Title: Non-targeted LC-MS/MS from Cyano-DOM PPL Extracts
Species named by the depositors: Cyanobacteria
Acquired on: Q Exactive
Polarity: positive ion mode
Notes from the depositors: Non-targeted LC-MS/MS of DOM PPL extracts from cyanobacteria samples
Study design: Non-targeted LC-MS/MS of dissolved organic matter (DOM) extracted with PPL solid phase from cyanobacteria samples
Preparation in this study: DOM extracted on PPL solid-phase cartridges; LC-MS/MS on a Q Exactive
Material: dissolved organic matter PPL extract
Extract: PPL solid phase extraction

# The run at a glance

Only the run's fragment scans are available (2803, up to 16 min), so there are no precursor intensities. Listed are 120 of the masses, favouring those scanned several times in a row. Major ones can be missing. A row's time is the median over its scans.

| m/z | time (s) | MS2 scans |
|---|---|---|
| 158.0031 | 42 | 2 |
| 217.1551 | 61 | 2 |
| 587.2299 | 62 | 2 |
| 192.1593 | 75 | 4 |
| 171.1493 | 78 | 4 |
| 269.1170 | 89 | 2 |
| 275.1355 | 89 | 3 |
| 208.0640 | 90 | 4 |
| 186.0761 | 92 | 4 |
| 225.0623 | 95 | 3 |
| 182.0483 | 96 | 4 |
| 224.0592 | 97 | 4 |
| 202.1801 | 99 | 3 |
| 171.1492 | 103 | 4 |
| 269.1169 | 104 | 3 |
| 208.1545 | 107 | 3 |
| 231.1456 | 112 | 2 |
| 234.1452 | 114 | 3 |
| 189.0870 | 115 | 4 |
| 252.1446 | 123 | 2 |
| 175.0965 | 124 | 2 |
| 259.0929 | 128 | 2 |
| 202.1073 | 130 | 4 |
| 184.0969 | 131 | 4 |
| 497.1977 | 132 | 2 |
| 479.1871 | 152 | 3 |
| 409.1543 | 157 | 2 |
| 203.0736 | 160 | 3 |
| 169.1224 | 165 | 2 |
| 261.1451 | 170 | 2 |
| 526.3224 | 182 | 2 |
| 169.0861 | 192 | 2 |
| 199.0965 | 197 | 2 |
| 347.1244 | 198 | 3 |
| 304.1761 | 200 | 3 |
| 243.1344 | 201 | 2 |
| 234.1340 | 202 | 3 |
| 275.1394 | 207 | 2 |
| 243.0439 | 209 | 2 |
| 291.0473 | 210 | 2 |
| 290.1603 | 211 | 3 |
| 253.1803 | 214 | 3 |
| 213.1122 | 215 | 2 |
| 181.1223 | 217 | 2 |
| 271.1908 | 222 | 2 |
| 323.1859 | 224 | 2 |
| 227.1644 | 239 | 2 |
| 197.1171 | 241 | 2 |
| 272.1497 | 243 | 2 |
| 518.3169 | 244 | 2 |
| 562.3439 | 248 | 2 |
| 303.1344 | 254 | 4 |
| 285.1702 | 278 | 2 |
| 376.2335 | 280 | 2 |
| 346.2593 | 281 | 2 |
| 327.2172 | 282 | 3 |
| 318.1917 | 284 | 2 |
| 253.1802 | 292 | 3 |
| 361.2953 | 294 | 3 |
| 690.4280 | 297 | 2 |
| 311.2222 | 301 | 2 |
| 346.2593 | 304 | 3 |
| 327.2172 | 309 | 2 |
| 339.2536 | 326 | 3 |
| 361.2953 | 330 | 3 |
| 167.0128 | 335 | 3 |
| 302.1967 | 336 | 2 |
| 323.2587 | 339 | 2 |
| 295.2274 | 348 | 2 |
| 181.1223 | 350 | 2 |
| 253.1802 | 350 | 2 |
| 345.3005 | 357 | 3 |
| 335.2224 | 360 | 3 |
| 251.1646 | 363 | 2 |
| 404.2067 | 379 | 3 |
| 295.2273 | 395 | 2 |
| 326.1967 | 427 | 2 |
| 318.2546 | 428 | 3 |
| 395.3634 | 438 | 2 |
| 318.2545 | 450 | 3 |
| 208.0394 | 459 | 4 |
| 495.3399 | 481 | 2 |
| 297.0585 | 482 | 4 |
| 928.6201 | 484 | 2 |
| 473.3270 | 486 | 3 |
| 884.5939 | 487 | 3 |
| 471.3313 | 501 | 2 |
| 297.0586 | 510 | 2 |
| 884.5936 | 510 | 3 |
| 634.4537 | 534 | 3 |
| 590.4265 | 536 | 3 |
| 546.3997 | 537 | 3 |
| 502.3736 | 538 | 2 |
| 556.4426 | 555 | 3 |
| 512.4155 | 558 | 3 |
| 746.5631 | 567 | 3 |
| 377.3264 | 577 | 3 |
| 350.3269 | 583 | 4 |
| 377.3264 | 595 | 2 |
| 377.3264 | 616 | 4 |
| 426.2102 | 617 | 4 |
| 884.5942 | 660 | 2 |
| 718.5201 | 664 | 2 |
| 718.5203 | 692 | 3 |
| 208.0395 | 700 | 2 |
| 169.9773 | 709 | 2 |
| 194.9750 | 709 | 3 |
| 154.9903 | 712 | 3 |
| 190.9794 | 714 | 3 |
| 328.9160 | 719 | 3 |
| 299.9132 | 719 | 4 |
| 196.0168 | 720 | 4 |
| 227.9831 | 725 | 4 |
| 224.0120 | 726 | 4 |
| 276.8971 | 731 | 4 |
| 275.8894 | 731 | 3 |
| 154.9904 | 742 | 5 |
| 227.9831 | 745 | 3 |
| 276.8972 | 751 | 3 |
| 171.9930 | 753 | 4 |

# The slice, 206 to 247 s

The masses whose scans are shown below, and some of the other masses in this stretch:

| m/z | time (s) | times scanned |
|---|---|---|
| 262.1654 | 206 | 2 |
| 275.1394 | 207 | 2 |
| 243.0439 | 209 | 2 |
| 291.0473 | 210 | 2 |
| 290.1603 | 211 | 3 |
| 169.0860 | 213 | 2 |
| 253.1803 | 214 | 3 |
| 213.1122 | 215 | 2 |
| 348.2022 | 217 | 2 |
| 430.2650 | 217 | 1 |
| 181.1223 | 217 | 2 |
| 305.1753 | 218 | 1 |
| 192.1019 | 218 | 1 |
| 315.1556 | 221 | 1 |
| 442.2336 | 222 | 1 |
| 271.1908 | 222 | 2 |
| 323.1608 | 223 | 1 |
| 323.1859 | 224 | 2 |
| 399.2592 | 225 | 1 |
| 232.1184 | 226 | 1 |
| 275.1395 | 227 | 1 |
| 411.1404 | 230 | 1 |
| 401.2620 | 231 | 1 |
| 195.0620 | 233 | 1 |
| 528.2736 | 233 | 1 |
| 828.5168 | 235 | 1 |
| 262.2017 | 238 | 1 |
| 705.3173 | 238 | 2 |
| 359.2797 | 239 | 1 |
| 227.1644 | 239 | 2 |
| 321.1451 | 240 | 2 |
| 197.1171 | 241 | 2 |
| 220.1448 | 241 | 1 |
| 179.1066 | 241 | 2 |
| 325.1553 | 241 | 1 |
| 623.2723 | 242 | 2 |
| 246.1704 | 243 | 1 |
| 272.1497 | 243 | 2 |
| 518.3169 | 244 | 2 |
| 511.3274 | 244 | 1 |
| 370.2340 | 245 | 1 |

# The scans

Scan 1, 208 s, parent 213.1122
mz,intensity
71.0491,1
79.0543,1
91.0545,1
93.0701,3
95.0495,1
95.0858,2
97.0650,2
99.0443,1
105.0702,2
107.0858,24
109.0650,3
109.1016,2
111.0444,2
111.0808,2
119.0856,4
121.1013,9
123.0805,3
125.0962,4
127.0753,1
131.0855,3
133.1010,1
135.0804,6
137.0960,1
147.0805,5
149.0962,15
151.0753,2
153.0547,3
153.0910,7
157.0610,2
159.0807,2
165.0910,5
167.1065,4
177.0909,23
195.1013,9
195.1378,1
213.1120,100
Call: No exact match. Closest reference: 7,8-dihydroxy-3,5,7-trimethyl-8,8a-dihydro-1H-isochromen-6(7H)-one, CC1=CC2=C(C)C(=O)C(C)(O)C(O)C2CO1 ([M+H]+ 225.1121), shifted by -12.0000 (-C). (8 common, 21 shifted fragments) So [M+H]+ of C11H16O4. The formula is firmer than the structure.
Peak assignments: m/z 213.1120 C11H17O4+ precursor; m/z 195.1013 C11H15O3+ loss of H2O; m/z 177.0909 C11H13O2+ loss of 2 H2O; m/z 167.1065 C10H15O2+ loss of CH2O2; m/z 165.0910 C10H13O2+ loss of CH4O2; m/z 153.0910 C9H13O2+ loss of C2H4O2; m/z 151.0753 C9H11O2+ loss of C2H6O2; m/z 149.0962 C10H13O+ loss of CH2O2 + H2O; m/z 147.0805 C10H11O+; m/z 137.0960 C9H13O+ loss of C2H4O3; m/z 135.0804 C9H11O+ loss of C2H6O3; m/z 133.1010 C10H13+ loss of CH4O4; m/z 131.0855 C10H11+; m/z 125.0962 C8H13O+ loss of C3H4O3; m/z 123.0805 C8H11O+ loss of C3H6O3; m/z 121.1013 C9H13+ loss of C2H4O4; m/z 119.0856 C9H11+ loss of C2H6O4; m/z 111.0808 C7H11O+ loss of C4H6O3; m/z 109.1016 C8H13+ loss of C3H4O4; m/z 109.0650 C7H9O+ loss of C4H8O3; m/z 107.0858 C8H11+ loss of C3H6O4; m/z 105.0702 C8H9+ loss of C3H8O4; m/z 97.0650 C6H9O+ loss of C5H8O3; m/z 95.0858 C7H11+ loss of C4H6O4; m/z 95.0495 C6H7O+ loss of C5H10O3; m/z 93.0701 C7H9+ loss of C4H8O4; m/z 91.0545 C7H7+ loss of C4H10O4; m/z 79.0543 C6H7+ loss of C5H10O4

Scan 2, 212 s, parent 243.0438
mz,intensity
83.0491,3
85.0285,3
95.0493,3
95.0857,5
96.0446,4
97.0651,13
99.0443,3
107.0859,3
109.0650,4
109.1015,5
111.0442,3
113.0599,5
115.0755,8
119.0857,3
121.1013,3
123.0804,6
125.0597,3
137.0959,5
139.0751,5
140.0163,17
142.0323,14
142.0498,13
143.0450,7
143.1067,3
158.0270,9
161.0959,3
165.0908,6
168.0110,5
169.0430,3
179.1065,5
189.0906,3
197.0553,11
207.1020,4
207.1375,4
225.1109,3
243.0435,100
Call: Ranked ion formulas (unconfirmed): C9H11N2O4S+ 0.78. The first would be C9H10N2O4S as [M+H]+. Assuming C9H11N2O4S+: peaks explained: 197.0553 C8H9N2O4+, 169.0430 C7H9N2OS+, 168.0110 C7H6NO2S+, 158.0270 C6H8NO2S+, 143.0450 C5H7N2O3+, 142.0498 C6H8NO3+, 142.0323 C6H8NOS+, 140.0163 C6H6NOS+, 139.0751 C8H11O2+, 125.0597 C7H9O2+, 123.0804 C8H11O+, 119.0857 C9H11+, 115.0755 C6H11O2+, 113.0599 C6H9O2+, 111.0442 C6H7O2+, 109.0650 C7H9O+, 107.0859 C8H11+, 99.0443 C5H7O2+, 97.0651 C6H9O+, 96.0446 C5H6NO+, 95.0857 C7H11+, 95.0493 C6H7O+, 85.0285 C4H5O2+, 83.0491 C5H7O+. Precursor loses C2H2O3 to 169.0430, C2H5NO2 to 168.0110.

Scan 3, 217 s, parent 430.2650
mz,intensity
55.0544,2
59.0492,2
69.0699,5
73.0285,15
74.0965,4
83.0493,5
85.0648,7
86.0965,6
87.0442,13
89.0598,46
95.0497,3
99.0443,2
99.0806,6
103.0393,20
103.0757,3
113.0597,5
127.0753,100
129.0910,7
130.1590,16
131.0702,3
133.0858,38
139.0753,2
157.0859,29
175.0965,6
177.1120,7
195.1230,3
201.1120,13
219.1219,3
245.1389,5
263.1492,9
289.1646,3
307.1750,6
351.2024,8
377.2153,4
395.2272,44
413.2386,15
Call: C18H40NO10+; most likely C18H36O10 as [M+NH4]+. No structure assigned.
Peak assignments: m/z 413.2386 C18H37O10+ loss of NH3; m/z 395.2272 C18H35O9+ loss of H2O + NH3; m/z 351.2024 C16H31O8+; m/z 201.1120 C10H17O4+; m/z 177.1120 C8H17O4+; m/z 175.0965 C8H15O4+; m/z 157.0859 C8H13O3+; m/z 133.0858 C6H13O3+; m/z 129.0910 C7H13O2+; m/z 127.0753 C7H11O2+; m/z 113.0597 C6H9O2+; m/z 103.0393 C4H7O3+; m/z 99.0806 C6H11O+; m/z 89.0598 C4H9O2+; m/z 87.0442 C4H7O2+; m/z 85.0648 C5H9O+; m/z 83.0493 C5H7O+; m/z 73.0285 C3H5O2+; m/z 69.0699 C5H9+

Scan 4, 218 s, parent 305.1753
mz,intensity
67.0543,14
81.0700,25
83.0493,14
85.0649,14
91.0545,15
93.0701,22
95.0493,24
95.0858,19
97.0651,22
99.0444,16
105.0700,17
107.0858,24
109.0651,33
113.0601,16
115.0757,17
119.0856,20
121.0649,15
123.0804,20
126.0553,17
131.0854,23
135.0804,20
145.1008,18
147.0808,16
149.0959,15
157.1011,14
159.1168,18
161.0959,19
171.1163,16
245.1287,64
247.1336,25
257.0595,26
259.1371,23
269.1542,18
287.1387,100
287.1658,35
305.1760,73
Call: Best ion formula, uncertain: C18H25O4+.
Peak assignments: m/z 305.1760 C18H25O4+ precursor; m/z 269.1542 C18H21O2+ loss of 2 H2O; m/z 247.1336 C15H19O3+ loss of C3H6O; m/z 171.1163 C13H15+ loss of C5H10O4; m/z 161.0959 C11H13O+ loss of C7H12O3; m/z 159.1168 C12H15+ loss of C6H10O4; m/z 157.1011 C12H13+ loss of C6H12O4; m/z 149.0959 C10H13O+ loss of C8H12O3; m/z 147.0808 C10H11O+ loss of C8H14O3; m/z 145.1008 C11H13+ loss of C7H12O4; m/z 135.0804 C9H11O+ loss of C9H14O3; m/z 131.0854 C10H11+ loss of C8H14O4; m/z 123.0804 C8H11O+ loss of C10H14O3; m/z 121.0649 C8H9O+ loss of C10H16O3; m/z 119.0856 C9H11+ loss of C9H14O4; m/z 115.0757 C6H11O2+ loss of C12H14O2; m/z 113.0601 C6H9O2+ loss of C12H16O2; m/z 109.0651 C7H9O+ loss of C11H16O3; m/z 107.0858 C8H11+ loss of C10H14O4; m/z 105.0700 C8H9+; m/z 99.0444 C5H7O2+; m/z 97.0651 C6H9O+; m/z 95.0858 C7H11+; m/z 95.0493 C6H7O+; m/z 93.0701 C7H9+; m/z 91.0545 C7H7+; m/z 85.0649 C5H9O+; m/z 83.0493 C5H7O+; m/z 81.0700 C6H9+; m/z 67.0543 C5H7+

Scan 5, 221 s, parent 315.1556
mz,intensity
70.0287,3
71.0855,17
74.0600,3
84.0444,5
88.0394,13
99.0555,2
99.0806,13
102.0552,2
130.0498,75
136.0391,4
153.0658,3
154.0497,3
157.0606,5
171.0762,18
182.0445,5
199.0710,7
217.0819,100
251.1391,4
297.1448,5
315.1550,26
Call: Composition C14H23N2O6+; not identified further. Likely class: Carboxylic acids and derivatives.
Peak assignments: m/z 315.1550 C14H23N2O6+ precursor; m/z 297.1448 C14H21N2O5+ loss of H2O; m/z 217.0819 C8H13N2O5+ loss of C6H10O; m/z 199.0710 C8H11N2O4+ loss of C6H12O2; m/z 182.0445 C8H8NO4+ loss of C6H15NO2; m/z 171.0762 C7H11N2O3+ loss of C7H12O3; m/z 157.0606 C6H9N2O3+ loss of C8H14O3; m/z 130.0498 C5H8NO3+ loss of C9H15NO3; m/z 99.0806 C6H11O+; m/z 88.0394 C3H6NO2+; m/z 84.0444 C4H6NO+; m/z 71.0855 C5H11+

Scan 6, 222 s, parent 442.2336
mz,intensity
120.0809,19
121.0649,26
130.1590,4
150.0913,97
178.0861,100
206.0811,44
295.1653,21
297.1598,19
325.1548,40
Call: C24H32N3O5+; most likely C24H31N3O5 as [M+H]+. No structure assigned.
Peak assignments: m/z 325.1548 C19H21N2O3+ loss of C5H11NO2; m/z 297.1598 C18H21N2O2+ loss of C6H11NO3; m/z 295.1653 C15H23N2O4+ loss of C9H9NO; m/z 206.0811 C11H12NO3+; m/z 178.0861 C10H12NO2+; m/z 150.0913 C9H12NO+; m/z 121.0649 C8H9O+; m/z 120.0809 C8H10N+

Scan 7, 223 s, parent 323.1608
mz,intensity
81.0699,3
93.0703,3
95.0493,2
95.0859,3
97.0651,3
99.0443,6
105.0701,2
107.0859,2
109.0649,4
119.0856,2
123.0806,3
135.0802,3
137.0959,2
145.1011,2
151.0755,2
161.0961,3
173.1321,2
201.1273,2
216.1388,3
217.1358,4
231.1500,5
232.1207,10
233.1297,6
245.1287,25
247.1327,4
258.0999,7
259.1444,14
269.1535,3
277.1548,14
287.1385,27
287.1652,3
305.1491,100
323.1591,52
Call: C16H23N2O5+; most likely C16H22N2O5 as [M+H]+. No structure assigned.
Peak assignments: m/z 323.1591 C16H23N2O5+ precursor; m/z 305.1491 C16H21N2O4+ loss of H2O; m/z 287.1385 C16H19N2O3+ loss of 2 H2O; m/z 277.1548 C15H21N2O3+ loss of CH2O2; m/z 259.1444 C15H19N2O2+ loss of CH2O2 + H2O; m/z 245.1287 C14H17N2O2+ loss of C2H6O3; m/z 233.1297 C13H17N2O2+ loss of C3H6O3; m/z 231.1500 C14H19N2O+ loss of C2H4O4; m/z 99.0443 C5H7O2+

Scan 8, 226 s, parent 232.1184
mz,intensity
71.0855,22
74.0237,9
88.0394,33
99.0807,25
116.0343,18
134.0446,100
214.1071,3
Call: Neutral formula C10H17NO5 ([M+H]+); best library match Asp-C6:0, SMILES O=C(CCCCC)NC(CC(=O)O)C(=O)O. Stereochemistry is not determined.
Peak assignments: m/z 214.1071 C10H16NO4+ loss of H2O; m/z 134.0446 C4H8NO4+ (piece *NC(CC(=O)O)C(=O)O); m/z 116.0343 C4H6NO3+ loss of C6H12O2; m/z 99.0807 C6H11O+ (piece *C(=O)CCCCC); m/z 88.0394 C3H6NO2+ loss of C7H12O3; m/z 74.0237 C2H4NO2+ loss of C8H14O3; m/z 71.0855 C5H11+ (piece *CCCCC)

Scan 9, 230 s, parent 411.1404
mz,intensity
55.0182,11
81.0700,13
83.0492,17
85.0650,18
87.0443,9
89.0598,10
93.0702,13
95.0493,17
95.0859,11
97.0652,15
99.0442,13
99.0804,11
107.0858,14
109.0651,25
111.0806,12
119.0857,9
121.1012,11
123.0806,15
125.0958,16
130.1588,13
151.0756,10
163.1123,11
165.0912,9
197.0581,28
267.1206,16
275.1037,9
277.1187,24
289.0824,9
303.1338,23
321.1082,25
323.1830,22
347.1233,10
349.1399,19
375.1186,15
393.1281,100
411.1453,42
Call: Formula only (level 4): C18H22N2O9, [M+H]+.
Peak assignments: m/z 393.1281 C18H21N2O8+ loss of H2O; m/z 375.1186 C18H19N2O7+ loss of 2 H2O; m/z 349.1399 C17H21N2O6+ loss of CH2O3; m/z 347.1233 C17H19N2O6+ loss of CH2O2 + H2O; m/z 321.1082 C15H17N2O6+ loss of C3H6O3; m/z 303.1338 C16H19N2O4+ loss of C2H4O5; m/z 289.0824 C14H13N2O5+ loss of C4H10O4; m/z 277.1187 C14H17N2O4+ loss of C4H6O5; m/z 275.1037 C14H15N2O4+ loss of C4H8O5; m/z 165.0912 C10H13O2+; m/z 163.1123 C11H15O+; m/z 151.0756 C9H11O2+; m/z 125.0958 C8H13O+; m/z 123.0806 C8H11O+; m/z 121.1012 C9H13+; m/z 119.0857 C9H11+; m/z 111.0806 C7H11O+; m/z 109.0651 C7H9O+; m/z 107.0858 C8H11+; m/z 99.0804 C6H11O+; m/z 99.0442 C5H7O2+; m/z 97.0652 C6H9O+; m/z 95.0859 C7H11+; m/z 95.0493 C6H7O+; m/z 93.0702 C7H9+; m/z 89.0598 C4H9O2+; m/z 87.0443 C4H7O2+; m/z 85.0650 C5H9O+; m/z 83.0492 C5H7O+; m/z 81.0700 C6H9+; m/z 55.0182 C3H3O+

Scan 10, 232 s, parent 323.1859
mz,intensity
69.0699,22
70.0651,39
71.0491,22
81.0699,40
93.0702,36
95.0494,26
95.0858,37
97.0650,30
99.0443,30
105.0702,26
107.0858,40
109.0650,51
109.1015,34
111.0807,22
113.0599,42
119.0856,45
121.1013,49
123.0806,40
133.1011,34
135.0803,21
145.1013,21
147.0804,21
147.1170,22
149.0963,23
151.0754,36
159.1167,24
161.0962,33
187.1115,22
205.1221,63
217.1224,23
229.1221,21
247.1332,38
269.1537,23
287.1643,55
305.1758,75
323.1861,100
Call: Precursor loses H2O to 305.1758, 2 H2O to 287.1643, 3 H2O to 269.1537. By mass alone: 159.1167 C12H15+, 149.0963 C10H13O+, 147.1170 C11H15+, 145.1013 C11H13+, 133.1011 C10H13+, 123.0806 C8H11O+, 121.1013 C9H13+, 119.0856 C9H11+, 113.0599 C6H9O2+, 111.0807 C7H11O+, 109.1015 C8H13+, 109.0650 C7H9O+, 107.0858 C8H11+, 105.0702 C8H9+, 99.0443 C5H7O2+, 97.0650 C6H9O+, 95.0858 C7H11+, 95.0494 C6H7O+, 93.0702 C7H9+, 81.0699 C6H9+, 71.0491 C4H7O+, 70.0651 C4H8N+, 69.0699 C5H9+. Possible markers: 70.0651 (proline immonium).

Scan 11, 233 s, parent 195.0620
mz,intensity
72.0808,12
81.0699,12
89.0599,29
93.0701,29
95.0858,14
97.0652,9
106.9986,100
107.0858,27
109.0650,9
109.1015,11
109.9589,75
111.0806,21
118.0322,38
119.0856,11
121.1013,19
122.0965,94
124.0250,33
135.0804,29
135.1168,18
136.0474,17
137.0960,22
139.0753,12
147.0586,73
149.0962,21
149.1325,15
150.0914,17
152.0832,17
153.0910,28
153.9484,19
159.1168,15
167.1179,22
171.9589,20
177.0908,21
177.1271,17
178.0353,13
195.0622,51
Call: C6H15N2OS2+; most likely C6H14N2OS2 as [M+H]+. No structure assigned.

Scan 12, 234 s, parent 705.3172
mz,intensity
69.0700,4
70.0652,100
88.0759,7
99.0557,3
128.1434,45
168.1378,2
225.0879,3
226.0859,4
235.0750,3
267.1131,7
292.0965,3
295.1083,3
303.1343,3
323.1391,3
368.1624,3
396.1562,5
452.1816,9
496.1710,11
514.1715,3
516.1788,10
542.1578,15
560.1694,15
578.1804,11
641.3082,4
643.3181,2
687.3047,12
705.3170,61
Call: Formula only (level 4): C39H45FN2O9, [M+H]+.
Peak assignments: m/z 705.3170 C39H46FN2O9+ precursor; m/z 687.3047 C39H44FN2O8+ loss of H2O; m/z 578.1804 C31H29FNO9+ loss of C8H17N; m/z 560.1694 C31H27FNO8+ loss of C8H19NO; m/z 542.1578 C31H26O9+•; m/z 496.1710 C27H28O9+•; m/z 226.0859 C14H12NO2+; m/z 128.1434 C8H18N+; m/z 88.0759 C4H10NO+; m/z 70.0652 C4H8N+

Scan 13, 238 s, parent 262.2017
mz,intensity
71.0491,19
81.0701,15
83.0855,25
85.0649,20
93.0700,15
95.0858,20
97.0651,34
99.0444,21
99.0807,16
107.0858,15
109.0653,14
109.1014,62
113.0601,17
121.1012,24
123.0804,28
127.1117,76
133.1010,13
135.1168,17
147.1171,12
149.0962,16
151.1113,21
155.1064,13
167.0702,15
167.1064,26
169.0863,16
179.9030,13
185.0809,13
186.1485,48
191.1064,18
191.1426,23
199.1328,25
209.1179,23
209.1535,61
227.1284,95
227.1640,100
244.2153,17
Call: Composition C13H28NO4+; not identified further.
Peak assignments: m/z 227.1640 C13H23O3+ loss of H2O + NH3; m/z 209.1535 C13H21O2+ loss of 2 H2O + NH3; m/z 199.1328 C11H19O3+; m/z 191.1426 C13H19O+; m/z 186.1485 C10H20NO2+ loss of C3H8O2; m/z 167.1064 C10H15O2+; m/z 151.1113 C10H15O+; m/z 149.0962 C10H13O+; m/z 147.1171 C11H15+; m/z 135.1168 C10H15+; m/z 133.1010 C10H13+; m/z 127.1117 C8H15O+ loss of C5H13NO3; m/z 123.0804 C8H11O+; m/z 121.1012 C9H13+; m/z 113.0601 C6H9O2+; m/z 109.1014 C8H13+; m/z 109.0653 C7H9O+; m/z 107.0858 C8H11+; m/z 99.0807 C6H11O+ loss of C7H17NO3; m/z 99.0444 C5H7O2+; m/z 97.0651 C6H9O+; m/z 95.0858 C7H11+; m/z 93.0700 C7H9+; m/z 85.0649 C5H9O+ loss of C8H19NO3; m/z 83.0855 C6H11+ loss of C7H17NO4; m/z 81.0701 C6H9+; m/z 71.0491 C4H7O+ loss of C9H21NO3

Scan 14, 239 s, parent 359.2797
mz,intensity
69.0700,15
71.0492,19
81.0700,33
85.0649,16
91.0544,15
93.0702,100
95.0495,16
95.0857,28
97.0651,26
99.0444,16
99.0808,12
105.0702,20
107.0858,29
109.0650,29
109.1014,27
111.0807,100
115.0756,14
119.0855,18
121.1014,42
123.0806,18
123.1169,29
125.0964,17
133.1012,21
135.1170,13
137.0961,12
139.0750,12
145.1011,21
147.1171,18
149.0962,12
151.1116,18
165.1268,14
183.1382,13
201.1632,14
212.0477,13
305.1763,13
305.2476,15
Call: C20H39O5+; most likely C20H38O5 as [M+H]+. No structure assigned.
Peak assignments: m/z 305.2476 C20H33O2+ loss of 3 H2O; m/z 183.1382 C11H19O2+ loss of C9H20O3; m/z 165.1268 C11H17O+; m/z 151.1116 C10H15O+; m/z 149.0962 C10H13O+; m/z 147.1171 C11H15+; m/z 145.1011 C11H13+; m/z 139.0750 C8H11O2+; m/z 137.0961 C9H13O+; m/z 135.1170 C10H15+; m/z 133.1012 C10H13+; m/z 125.0964 C8H13O+; m/z 123.1169 C9H15+; m/z 123.0806 C8H11O+; m/z 121.1014 C9H13+; m/z 119.0855 C9H11+; m/z 115.0756 C6H11O2+; m/z 111.0807 C7H11O+; m/z 109.1014 C8H13+; m/z 109.0650 C7H9O+; m/z 107.0858 C8H11+; m/z 105.0702 C8H9+; m/z 99.0808 C6H11O+; m/z 99.0444 C5H7O2+; m/z 97.0651 C6H9O+; m/z 95.0857 C7H11+; m/z 95.0495 C6H7O+; m/z 93.0702 C7H9+; m/z 91.0544 C7H7+; m/z 85.0649 C5H9O+; m/z 81.0700 C6H9+; m/z 71.0492 C4H7O+; m/z 69.0700 C5H9+

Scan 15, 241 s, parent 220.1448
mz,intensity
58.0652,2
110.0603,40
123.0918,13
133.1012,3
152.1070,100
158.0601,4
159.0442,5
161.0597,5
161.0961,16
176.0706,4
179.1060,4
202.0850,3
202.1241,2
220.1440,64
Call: C12H18N3O+; most likely C12H17N3O as [M+H]+. No structure assigned.
Peak assignments: m/z 220.1440 C12H18N3O+ precursor; m/z 161.0961 C11H13O+ loss of CH5N3; m/z 152.1070 C9H14NO+ loss of C3H4N2; m/z 123.0918 C7H11N2+ loss of C5H7NO; m/z 110.0603 C6H8NO+ loss of C6H10N2

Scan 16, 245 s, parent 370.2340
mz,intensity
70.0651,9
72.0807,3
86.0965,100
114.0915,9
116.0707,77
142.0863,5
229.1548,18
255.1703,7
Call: C18H32N3O5+; most likely C18H31N3O5 as [M+H]+. No structure assigned. Likely class: Carboxylic acids and derivatives.
Peak assignments: m/z 255.1703 C13H23N2O3+ loss of C5H9NO2; m/z 229.1548 C11H21N2O3+ loss of C7H11NO2; m/z 142.0863 C7H12NO2+; m/z 116.0707 C5H10NO2+; m/z 114.0915 C6H12NO+; m/z 86.0965 C5H12N+; m/z 70.0651 C4H8N+

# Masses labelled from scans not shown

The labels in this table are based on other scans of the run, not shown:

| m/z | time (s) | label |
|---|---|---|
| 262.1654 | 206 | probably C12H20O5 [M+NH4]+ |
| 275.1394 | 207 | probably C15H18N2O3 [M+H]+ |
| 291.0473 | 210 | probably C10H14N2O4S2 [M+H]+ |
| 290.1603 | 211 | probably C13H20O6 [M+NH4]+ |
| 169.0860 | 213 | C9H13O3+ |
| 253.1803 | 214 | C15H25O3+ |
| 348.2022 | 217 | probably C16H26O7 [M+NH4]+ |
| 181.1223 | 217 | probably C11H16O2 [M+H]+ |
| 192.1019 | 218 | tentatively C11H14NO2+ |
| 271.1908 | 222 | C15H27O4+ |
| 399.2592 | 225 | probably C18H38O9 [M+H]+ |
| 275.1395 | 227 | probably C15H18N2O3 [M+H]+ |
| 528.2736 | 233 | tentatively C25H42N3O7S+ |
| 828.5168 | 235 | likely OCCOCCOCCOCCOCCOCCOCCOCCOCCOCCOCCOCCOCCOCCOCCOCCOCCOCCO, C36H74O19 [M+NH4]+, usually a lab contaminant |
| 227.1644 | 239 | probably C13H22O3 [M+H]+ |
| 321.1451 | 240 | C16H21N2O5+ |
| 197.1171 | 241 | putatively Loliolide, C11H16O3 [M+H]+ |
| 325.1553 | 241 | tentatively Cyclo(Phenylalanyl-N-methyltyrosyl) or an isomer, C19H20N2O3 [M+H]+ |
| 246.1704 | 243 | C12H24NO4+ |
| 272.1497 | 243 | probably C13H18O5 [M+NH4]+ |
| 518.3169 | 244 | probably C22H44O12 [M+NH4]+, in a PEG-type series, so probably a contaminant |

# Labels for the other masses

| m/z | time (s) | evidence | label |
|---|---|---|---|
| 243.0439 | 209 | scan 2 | no label |
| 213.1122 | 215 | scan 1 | probably C11H16O4 [M+H]+ |
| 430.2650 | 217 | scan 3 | probably C18H36O10 [M+NH4]+, in a PEG-type series, so probably a contaminant |
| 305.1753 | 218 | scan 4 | tentatively C18H25O4+ |
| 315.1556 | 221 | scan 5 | C14H23N2O6+ |
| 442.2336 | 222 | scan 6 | probably C24H31N3O5 [M+H]+ |
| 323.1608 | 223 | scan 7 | probably C16H22N2O5 [M+H]+ |
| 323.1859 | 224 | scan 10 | no label |
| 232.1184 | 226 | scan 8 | putatively Asp-C6:0, C10H17NO5 [M+H]+ |
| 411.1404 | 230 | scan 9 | probably C18H22N2O9 [M+H]+ |
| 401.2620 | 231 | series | probably an ethoxylated polymer, one of a series 44.026 Da apart in neutral mass |
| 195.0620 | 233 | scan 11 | probably C6H14N2OS2 [M+H]+ |
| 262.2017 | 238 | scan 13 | C13H28NO4+ |
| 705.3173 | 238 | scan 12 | probably C39H45FN2O9 [M+H]+ |
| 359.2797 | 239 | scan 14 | probably C20H38O5 [M+H]+ |
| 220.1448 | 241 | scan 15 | probably C12H17N3O [M+H]+ |
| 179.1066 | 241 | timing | probably [M+H-H2O]+ of the molecule that gives 197.1171 (putatively Loliolide) |
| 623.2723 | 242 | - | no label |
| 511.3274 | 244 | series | probably an ethoxylated polymer, one of a series 44.026 Da apart in neutral mass |
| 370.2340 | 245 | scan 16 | probably C18H31N3O5 [M+H]+ |

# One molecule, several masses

- At 241 s, 2 masses probably come from one molecule, putatively Loliolide (C11H16O3): 197.1171 [M+H]+ and 179.1066 [M+H-H2O]+.